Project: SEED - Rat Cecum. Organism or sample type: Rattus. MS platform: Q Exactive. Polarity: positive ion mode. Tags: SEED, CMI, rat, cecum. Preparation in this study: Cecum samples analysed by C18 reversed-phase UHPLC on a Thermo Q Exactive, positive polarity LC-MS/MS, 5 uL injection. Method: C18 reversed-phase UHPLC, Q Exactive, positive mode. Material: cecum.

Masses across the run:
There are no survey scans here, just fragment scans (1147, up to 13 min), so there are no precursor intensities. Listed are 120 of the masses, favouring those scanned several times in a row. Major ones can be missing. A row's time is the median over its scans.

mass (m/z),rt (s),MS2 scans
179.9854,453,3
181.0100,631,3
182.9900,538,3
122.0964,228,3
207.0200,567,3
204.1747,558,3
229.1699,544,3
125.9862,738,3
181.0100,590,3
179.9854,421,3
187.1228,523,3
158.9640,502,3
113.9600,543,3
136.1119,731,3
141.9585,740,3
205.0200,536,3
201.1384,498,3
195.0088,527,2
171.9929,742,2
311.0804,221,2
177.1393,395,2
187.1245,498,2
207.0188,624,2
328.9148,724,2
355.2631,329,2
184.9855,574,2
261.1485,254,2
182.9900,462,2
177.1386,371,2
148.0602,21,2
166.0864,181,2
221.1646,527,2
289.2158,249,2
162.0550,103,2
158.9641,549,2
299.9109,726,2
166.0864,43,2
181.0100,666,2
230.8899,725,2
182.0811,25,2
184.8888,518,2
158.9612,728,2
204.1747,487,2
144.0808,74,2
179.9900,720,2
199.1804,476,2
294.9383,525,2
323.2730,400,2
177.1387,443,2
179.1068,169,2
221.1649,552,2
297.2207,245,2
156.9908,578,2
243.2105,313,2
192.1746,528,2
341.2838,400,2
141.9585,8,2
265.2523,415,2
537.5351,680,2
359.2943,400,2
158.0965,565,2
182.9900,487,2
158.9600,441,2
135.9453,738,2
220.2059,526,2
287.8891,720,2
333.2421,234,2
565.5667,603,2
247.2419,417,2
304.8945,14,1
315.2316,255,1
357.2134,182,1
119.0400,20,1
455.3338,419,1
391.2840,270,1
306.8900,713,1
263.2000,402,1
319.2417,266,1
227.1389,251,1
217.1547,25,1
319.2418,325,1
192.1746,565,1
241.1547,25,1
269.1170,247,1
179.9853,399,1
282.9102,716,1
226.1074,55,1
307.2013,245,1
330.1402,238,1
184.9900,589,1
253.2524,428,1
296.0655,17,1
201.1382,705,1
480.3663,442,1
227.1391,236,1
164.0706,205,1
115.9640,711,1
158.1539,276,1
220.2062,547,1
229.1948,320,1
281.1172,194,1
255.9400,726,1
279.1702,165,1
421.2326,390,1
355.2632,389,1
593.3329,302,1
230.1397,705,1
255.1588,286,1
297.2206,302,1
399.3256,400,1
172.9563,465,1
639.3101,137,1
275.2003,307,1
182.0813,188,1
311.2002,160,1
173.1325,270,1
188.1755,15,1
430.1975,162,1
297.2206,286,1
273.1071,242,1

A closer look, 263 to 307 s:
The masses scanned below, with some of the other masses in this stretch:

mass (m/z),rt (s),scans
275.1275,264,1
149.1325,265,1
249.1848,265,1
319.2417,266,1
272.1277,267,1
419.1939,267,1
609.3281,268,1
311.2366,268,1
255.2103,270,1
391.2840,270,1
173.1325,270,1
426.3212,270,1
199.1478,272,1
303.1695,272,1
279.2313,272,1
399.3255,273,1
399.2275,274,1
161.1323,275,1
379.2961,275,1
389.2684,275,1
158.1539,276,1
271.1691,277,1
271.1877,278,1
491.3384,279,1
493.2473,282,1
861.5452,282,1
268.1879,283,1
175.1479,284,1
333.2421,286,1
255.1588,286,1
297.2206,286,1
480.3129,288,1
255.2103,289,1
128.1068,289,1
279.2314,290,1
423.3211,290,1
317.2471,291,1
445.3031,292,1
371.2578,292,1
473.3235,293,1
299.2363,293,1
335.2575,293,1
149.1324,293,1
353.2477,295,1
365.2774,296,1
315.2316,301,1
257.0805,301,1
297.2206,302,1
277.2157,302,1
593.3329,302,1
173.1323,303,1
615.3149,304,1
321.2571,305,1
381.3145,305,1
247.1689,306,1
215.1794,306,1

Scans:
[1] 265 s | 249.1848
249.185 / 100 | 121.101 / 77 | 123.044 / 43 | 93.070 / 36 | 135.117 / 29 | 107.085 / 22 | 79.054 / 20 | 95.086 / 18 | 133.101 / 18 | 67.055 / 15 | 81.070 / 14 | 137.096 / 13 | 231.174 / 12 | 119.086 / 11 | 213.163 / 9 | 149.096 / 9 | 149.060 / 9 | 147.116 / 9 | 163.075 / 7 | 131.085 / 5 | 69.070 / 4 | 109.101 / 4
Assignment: Assigned product ions: 135.117 C10H15+, 123.044 C7H7O2+, 121.101 C9H13+, 93.070 C7H9+. The ion is C16H25O2+.

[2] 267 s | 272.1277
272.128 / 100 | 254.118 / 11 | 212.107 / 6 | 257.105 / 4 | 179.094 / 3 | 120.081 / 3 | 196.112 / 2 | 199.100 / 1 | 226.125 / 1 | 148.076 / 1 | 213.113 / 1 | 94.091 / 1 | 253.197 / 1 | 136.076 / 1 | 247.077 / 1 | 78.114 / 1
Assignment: Peaks explained: 254.118 C16H16NO2+, 212.107 C14H14NO+, 196.112 C14H14N+, 120.081 C8H10N+. C16H18NO3+; most likely C16H17NO3 as [M+H]+. No structure assigned.

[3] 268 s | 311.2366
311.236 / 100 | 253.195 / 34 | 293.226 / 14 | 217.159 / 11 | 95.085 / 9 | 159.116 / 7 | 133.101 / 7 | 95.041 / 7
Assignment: Assigned product ions: 293.226 C22H29+, 253.195 C19H25+. The ion is C22H31O+.

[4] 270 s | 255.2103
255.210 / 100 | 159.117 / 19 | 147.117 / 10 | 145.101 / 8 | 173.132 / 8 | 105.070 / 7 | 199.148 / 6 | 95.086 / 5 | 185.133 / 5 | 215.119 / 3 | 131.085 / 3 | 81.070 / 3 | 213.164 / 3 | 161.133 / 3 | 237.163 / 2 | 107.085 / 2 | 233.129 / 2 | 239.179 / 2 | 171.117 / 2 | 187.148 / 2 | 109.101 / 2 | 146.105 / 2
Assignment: Fragment formulas: 159.117 C12H15+, 147.117 C11H15+, 145.101 C11H13+. The ion is C19H27+.
Chance of each structure for C19H30O2 [M+H-2H2O]+:
- CC12C=CCC1C1C(O)CC3CC(O)CCC3(C)C1CC2 (0.10)
- not listed (0.90)

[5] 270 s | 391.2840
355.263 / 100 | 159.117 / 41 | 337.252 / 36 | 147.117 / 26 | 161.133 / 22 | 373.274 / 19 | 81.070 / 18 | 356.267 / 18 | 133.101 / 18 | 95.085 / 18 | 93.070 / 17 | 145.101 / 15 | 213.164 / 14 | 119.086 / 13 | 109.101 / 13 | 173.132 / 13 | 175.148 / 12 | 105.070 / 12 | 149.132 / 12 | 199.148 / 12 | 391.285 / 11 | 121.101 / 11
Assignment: Fragment formulas: 355.263 C24H35O2+, 159.117 C12H15+. C24H39O4+; most likely C24H38O4 as [M+H]+. No structure assigned.
Chance of each structure for C24H38O4 [M+H]+:
- CC(CCC(=O)O)C1CCC2C3CC(=O)C4CC(O)CCC4(C)C3CCC12C (0.09)
- 3beta,7beta-Dihydroxychol-5-en-24-oic Acid, CC(CCC(=O)O)C1CCC2C3C(O)C=C4CC(O)CCC4(C)C3CCC12C (0.05)
- not listed (0.86)

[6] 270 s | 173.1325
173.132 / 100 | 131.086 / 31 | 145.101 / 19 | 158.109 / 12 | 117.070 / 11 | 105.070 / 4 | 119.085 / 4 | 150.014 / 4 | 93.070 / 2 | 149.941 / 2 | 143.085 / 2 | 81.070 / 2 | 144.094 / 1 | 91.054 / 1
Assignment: Assigned product ions: 145.101 C11H13+, 131.086 C10H11+, 117.070 C9H9+. The ion is C13H17+.

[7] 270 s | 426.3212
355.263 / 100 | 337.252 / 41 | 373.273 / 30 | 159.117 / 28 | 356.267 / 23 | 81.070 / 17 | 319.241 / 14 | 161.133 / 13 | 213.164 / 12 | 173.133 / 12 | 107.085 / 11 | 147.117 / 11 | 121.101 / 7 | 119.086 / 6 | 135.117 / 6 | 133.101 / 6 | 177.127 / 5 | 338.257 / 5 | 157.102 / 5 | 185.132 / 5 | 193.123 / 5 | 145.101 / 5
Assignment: Assigned product ions: 373.273 C24H37O3+, 355.263 C24H35O2+, 337.252 C24H33O+, 161.133 C12H17+, 159.117 C12H15+, 81.070 C6H9+. Tentative: cholic acid (C24H40O5, [M+NH4]+), CC(CCC(=O)O)C1CCC2C3C(O)CC4CC(O)CCC4(C)C3CC(O)C12C, or a close isomer.

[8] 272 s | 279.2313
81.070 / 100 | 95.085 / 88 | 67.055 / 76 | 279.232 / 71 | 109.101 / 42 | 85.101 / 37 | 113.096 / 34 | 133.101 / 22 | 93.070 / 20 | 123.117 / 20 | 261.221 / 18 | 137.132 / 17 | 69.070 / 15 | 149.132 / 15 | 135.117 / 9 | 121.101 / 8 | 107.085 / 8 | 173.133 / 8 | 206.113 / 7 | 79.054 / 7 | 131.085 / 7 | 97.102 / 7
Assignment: Fragment formulas: 95.085 C7H11+, 81.070 C6H9+, 67.055 C5H7+. The ion is C18H31O2+.

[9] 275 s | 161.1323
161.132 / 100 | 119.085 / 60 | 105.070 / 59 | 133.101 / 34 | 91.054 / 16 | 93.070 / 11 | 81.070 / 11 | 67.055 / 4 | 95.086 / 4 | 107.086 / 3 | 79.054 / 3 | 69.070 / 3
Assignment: Fragments: 119.085 C9H11+, 105.070 C8H9+. The ion is C12H17+. Possibly formed in the source.

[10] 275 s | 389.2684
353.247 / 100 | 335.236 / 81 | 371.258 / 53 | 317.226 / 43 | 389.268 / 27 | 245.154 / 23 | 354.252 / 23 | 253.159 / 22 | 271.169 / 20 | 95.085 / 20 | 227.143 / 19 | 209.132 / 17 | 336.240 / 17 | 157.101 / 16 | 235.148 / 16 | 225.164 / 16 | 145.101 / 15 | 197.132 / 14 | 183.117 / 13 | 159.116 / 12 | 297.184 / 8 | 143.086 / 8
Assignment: The ion is C24H37O4+. Likely class: Steroids and steroid derivatives.

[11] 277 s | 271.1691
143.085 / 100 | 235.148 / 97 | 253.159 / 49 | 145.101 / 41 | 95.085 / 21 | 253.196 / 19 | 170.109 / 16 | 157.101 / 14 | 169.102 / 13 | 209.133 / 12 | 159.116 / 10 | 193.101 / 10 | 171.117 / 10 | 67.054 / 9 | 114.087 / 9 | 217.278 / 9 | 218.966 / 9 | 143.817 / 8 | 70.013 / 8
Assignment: Fragment formulas: 253.159 C18H21O+, 235.148 C18H19+, 145.101 C11H13+, 143.085 C11H11+. The ion is C18H23O2+.

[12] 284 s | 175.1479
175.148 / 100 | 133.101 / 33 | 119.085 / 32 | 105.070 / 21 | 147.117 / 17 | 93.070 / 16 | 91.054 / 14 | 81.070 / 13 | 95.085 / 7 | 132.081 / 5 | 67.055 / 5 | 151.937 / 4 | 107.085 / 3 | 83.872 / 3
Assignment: Assigned product ions: 147.117 C11H15+, 133.101 C10H13+, 119.085 C9H11+, 105.070 C8H9+. The ion is C13H19+.

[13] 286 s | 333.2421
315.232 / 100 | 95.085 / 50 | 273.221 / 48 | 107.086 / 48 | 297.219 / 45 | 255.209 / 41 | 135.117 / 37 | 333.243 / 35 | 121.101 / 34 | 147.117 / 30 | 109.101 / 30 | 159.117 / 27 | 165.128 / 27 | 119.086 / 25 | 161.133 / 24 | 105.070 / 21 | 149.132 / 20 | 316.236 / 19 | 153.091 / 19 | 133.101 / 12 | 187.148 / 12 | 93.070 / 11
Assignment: Fragments: 315.232 C21H31O2+, 273.221 C19H29O+, 135.117 C10H15+, 121.101 C9H13+, 107.086 C8H11+, 95.085 C7H11+. C21H33O3+; most likely C21H32O3 as [M+H]+. No structure assigned.
Chance of each structure for C21H32O3 [M+H]+:
- Alfaxalone, CC(=O)C1CCC2C3CCC4CC(O)CCC4(C)C3C(=O)CC12C (0.24)
- CC(=O)C1CCC2C3CCC4CCC(O)CC4(C)C3C(=O)CC12C (0.06)
- CC(=O)C1CCC2C3CCC4CCCC(O)C4(C)C3C(=O)CC12C (0.05)
- CC(=O)C1CCC2C3CCC4CC(O)C(=O)CC4(C)C3CCC12C (0.05)
- CC(=O)C1CCC2(C)C(CCC3C4CCC(=O)OC4(C)CCC32)C1 (in silico) (0.03)
- not listed (0.57)

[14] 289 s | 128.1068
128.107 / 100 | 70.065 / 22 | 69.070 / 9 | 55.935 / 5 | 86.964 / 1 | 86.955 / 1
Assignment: Fragment formulas: 70.065 C4H8N+, 69.070 C5H9+. The ion is C7H14NO+.

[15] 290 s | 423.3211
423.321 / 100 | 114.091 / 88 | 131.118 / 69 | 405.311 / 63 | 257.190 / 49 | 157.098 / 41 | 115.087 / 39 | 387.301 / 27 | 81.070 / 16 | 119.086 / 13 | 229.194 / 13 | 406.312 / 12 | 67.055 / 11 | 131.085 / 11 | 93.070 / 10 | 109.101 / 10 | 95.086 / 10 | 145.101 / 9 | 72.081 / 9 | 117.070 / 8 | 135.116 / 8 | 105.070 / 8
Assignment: Fragment formulas: 405.311 C24H41N2O3+, 387.301 C24H39N2O2+, 157.098 C7H13N2O2+, 131.118 C6H15N2O+, 115.087 C5H11N2O+, 114.091 C6H12NO+. C24H43N2O4+; most likely C24H42N2O4 as [M+H]+. No structure assigned.

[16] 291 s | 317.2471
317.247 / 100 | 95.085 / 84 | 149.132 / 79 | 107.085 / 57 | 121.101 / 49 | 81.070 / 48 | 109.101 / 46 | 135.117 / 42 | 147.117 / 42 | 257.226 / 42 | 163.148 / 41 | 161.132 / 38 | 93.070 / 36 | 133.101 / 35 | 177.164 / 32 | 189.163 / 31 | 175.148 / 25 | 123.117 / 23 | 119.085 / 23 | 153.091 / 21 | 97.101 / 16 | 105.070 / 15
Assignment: Peaks explained: 149.132 C11H17+, 95.085 C7H11+. The ion is C21H33O2+.

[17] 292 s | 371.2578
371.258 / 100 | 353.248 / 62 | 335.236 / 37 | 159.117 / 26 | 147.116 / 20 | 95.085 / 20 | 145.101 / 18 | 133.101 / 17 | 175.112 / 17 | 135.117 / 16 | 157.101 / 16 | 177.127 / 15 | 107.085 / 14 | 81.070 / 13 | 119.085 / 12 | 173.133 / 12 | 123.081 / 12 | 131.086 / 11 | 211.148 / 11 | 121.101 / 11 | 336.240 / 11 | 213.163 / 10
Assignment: Fragment formulas: 353.248 C24H33O2+, 335.236 C24H31O+, 159.117 C12H15+. The ion is C24H35O3+. Likely class: Steroids and steroid derivatives.

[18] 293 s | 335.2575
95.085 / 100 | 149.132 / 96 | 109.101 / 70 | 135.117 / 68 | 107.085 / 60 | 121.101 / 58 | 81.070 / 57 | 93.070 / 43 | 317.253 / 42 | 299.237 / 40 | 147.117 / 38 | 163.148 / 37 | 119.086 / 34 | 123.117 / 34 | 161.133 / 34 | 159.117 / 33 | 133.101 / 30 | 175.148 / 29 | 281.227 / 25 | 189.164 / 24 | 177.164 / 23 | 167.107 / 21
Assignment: Peaks explained: 149.132 C11H17+, 95.085 C7H11+. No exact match. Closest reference: Oxandrolone, CC12COC(=O)CC1CCC1C2CCC2(C)C1CCC2(C)O ([M+H]+ 307.2268), shifted by +28.0313 (+C2H4). Ion C21H35O3+, neutral C21H34O3. The formula is firmer than the structure.

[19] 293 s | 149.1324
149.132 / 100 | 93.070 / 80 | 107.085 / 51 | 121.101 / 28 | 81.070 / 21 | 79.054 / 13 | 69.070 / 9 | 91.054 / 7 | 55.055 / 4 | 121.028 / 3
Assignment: Peaks explained: 121.101 C9H13+, 107.085 C8H11+, 93.070 C7H9+, 81.070 C6H9+, 79.054 C6H7+, 69.070 C5H9+. The ion is C11H17+.

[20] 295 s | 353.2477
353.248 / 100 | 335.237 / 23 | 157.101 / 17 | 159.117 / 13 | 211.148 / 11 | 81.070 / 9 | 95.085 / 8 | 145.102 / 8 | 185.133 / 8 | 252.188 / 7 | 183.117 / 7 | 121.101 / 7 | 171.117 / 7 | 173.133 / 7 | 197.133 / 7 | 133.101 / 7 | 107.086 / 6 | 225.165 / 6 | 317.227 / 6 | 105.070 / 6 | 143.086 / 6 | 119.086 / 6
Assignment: Assigned product ions: 335.237 C24H31O+, 157.101 C12H13+. The ion is C24H33O2+. Likely class: Steroids and steroid derivatives.

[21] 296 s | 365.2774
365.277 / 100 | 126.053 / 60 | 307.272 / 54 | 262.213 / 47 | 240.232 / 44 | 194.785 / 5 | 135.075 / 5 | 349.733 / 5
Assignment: Peaks explained: 307.272 C17H36N2NaO+, 126.053 C4H9NNaO2+. [M+Na]+ of C19H38N2O3: Lauramidopropyl betaine, CCCCCCCCCCCC(=O)NCCC[N+](C)(C)CC(=O)[O-], or an isomer much like it. Likely class: Carboxylic acids and derivatives.

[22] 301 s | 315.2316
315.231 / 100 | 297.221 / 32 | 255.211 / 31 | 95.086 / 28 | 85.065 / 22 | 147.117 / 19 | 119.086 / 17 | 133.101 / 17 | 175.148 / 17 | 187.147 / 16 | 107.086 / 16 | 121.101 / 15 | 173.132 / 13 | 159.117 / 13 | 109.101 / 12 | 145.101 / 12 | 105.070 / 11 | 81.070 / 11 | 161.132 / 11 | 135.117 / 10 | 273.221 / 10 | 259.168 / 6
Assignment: Fragment formulas: 297.221 C21H29O+, 255.211 C19H27+. The ion is C21H31O2+. Likely class: Steroids and steroid derivatives.
Chance of each structure:
- 5beta-pregn-11-ene-3,20-dione, CC(=O)C1CCC2C3CCC4CC(=O)CCC4(C)C3C=CC12C as [M+H]+ (0.37)
- 5beta-dihydrodeoxycorticosterone, CC12CCC(=O)CC1CCC1C2CCC2(C)C(C(=O)CO)CCC12 as [M+H-H2O]+ (0.04)
- not listed (0.59)

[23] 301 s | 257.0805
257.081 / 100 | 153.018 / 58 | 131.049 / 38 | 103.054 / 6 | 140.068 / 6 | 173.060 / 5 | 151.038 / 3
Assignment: Fragment formulas: 173.060 C11H9O2+, 153.018 C7H5O4+, 151.038 C8H7O3+, 131.049 C9H7O+, 103.054 C8H7+. Level 2: Pinocembrin | C15H12O4 | [M+H]+ | C1C(=O)c2c(O)cc(O)cc2OC1c1ccccc1

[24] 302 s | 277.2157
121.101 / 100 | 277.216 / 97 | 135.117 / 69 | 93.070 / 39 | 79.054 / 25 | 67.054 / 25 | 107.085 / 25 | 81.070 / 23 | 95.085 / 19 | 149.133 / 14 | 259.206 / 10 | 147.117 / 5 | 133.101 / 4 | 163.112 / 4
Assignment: Assigned product ions: 135.117 C10H15+, 121.101 C9H13+. The ion is C18H29O2+. Likely class: Fatty Acyls.

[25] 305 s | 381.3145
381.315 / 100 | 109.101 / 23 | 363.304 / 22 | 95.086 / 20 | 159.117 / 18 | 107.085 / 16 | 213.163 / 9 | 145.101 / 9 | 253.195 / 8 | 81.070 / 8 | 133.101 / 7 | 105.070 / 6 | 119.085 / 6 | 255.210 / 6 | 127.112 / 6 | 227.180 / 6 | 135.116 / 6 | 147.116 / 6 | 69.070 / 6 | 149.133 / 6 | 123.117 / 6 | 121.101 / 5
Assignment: Fragment formulas: 363.304 C27H39+, 109.101 C8H13+. The ion is C27H41O+. Likely class: Steroids and steroid derivatives.

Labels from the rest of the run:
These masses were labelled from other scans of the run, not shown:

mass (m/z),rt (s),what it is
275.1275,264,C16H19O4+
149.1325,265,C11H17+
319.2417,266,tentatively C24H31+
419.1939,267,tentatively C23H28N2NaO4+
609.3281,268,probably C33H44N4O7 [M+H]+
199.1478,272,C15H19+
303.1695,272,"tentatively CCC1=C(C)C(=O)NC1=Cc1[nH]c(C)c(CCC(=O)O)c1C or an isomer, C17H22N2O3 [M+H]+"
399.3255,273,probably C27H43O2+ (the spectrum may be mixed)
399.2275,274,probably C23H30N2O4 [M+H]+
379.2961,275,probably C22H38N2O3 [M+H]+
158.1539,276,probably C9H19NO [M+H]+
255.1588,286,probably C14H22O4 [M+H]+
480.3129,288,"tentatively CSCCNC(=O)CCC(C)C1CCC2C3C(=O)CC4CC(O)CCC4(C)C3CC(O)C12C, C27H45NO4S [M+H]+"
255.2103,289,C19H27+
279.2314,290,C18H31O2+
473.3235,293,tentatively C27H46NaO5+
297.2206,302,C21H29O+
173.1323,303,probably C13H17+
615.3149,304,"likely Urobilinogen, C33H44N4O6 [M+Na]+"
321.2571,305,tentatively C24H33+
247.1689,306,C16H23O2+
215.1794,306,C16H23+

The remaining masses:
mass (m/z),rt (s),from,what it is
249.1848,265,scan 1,C16H25O2+
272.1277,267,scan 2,probably C16H17NO3 [M+H]+
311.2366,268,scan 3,C22H31O+
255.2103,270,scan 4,C19H27+
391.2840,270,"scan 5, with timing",probably [M+H-H2O]+ of the molecule that gives 426.3212 (tentatively cholic acid or an isomer)
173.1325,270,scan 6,C13H17+
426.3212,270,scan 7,"tentatively cholic acid or an isomer, C24H40O5 [M+NH4]+"
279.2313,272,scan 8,C18H31O2+
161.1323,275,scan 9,C12H17+
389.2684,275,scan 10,C24H37O4+
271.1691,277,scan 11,C18H23O2+
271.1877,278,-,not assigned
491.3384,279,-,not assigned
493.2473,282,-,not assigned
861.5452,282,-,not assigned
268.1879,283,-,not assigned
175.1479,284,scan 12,C13H19+
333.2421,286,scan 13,probably C21H32O3 [M+H]+
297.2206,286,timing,probably [M+H-2H2O]+ of the molecule that gives 333.2421 (C21H32O3)
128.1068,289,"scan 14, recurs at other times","C7H14NO+ (perhaps background, or a peak's tail)"
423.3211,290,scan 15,probably C24H42N2O4 [M+H]+
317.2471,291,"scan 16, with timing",probably [M+H-H2O]+ of the molecule that gives 335.2575 (C21H34O3)
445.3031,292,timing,probably [M+Na]+ of the molecule that gives 423.3211 (C24H42N2O4)
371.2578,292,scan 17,C24H35O3+
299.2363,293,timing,probably [M+H-2H2O]+ of the molecule that gives 335.2575 (C21H34O3)
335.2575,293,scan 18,probably C21H34O3 [M+H]+
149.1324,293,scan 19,C11H17+
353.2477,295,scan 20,C24H33O2+
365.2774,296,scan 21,"Lauramidopropyl betaine or an isomer, C19H38N2O3 [M+Na]+, usually a lab contaminant"
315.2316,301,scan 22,C21H31O2+
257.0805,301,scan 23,"putatively Pinocembrin, C15H12O4 [M+H]+"
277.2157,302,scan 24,C18H29O2+
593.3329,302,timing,probably [M+H]+ of the molecule that gives 615.3149 (likely Urobilinogen)
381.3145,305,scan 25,C27H41O+

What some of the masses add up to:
- At 270 s, 2 masses probably come from one molecule, tentatively cholic acid or an isomer (C24H40O5): 426.3212 [M+NH4]+ and 391.2840 [M+H-H2O]+.
- At 286 s, 2 masses probably come from one molecule, C21H32O3: 333.2421 [M+H]+ and 297.2206 [M+H-2H2O]+.
- At 290 s, 2 masses probably come from one molecule, C24H42N2O4: 423.3211 [M+H]+ and 445.3031 [M+Na]+.
- At 293 s, 3 masses probably come from one molecule, C21H34O3: 335.2575 [M+H]+, 317.2471 [M+H-H2O]+ and 299.2363 [M+H-2H2O]+.
- At 304 s, 2 masses probably come from one molecule, likely Urobilinogen (C33H44N4O6): 615.3149 [M+Na]+ and 593.3329 [M+H]+.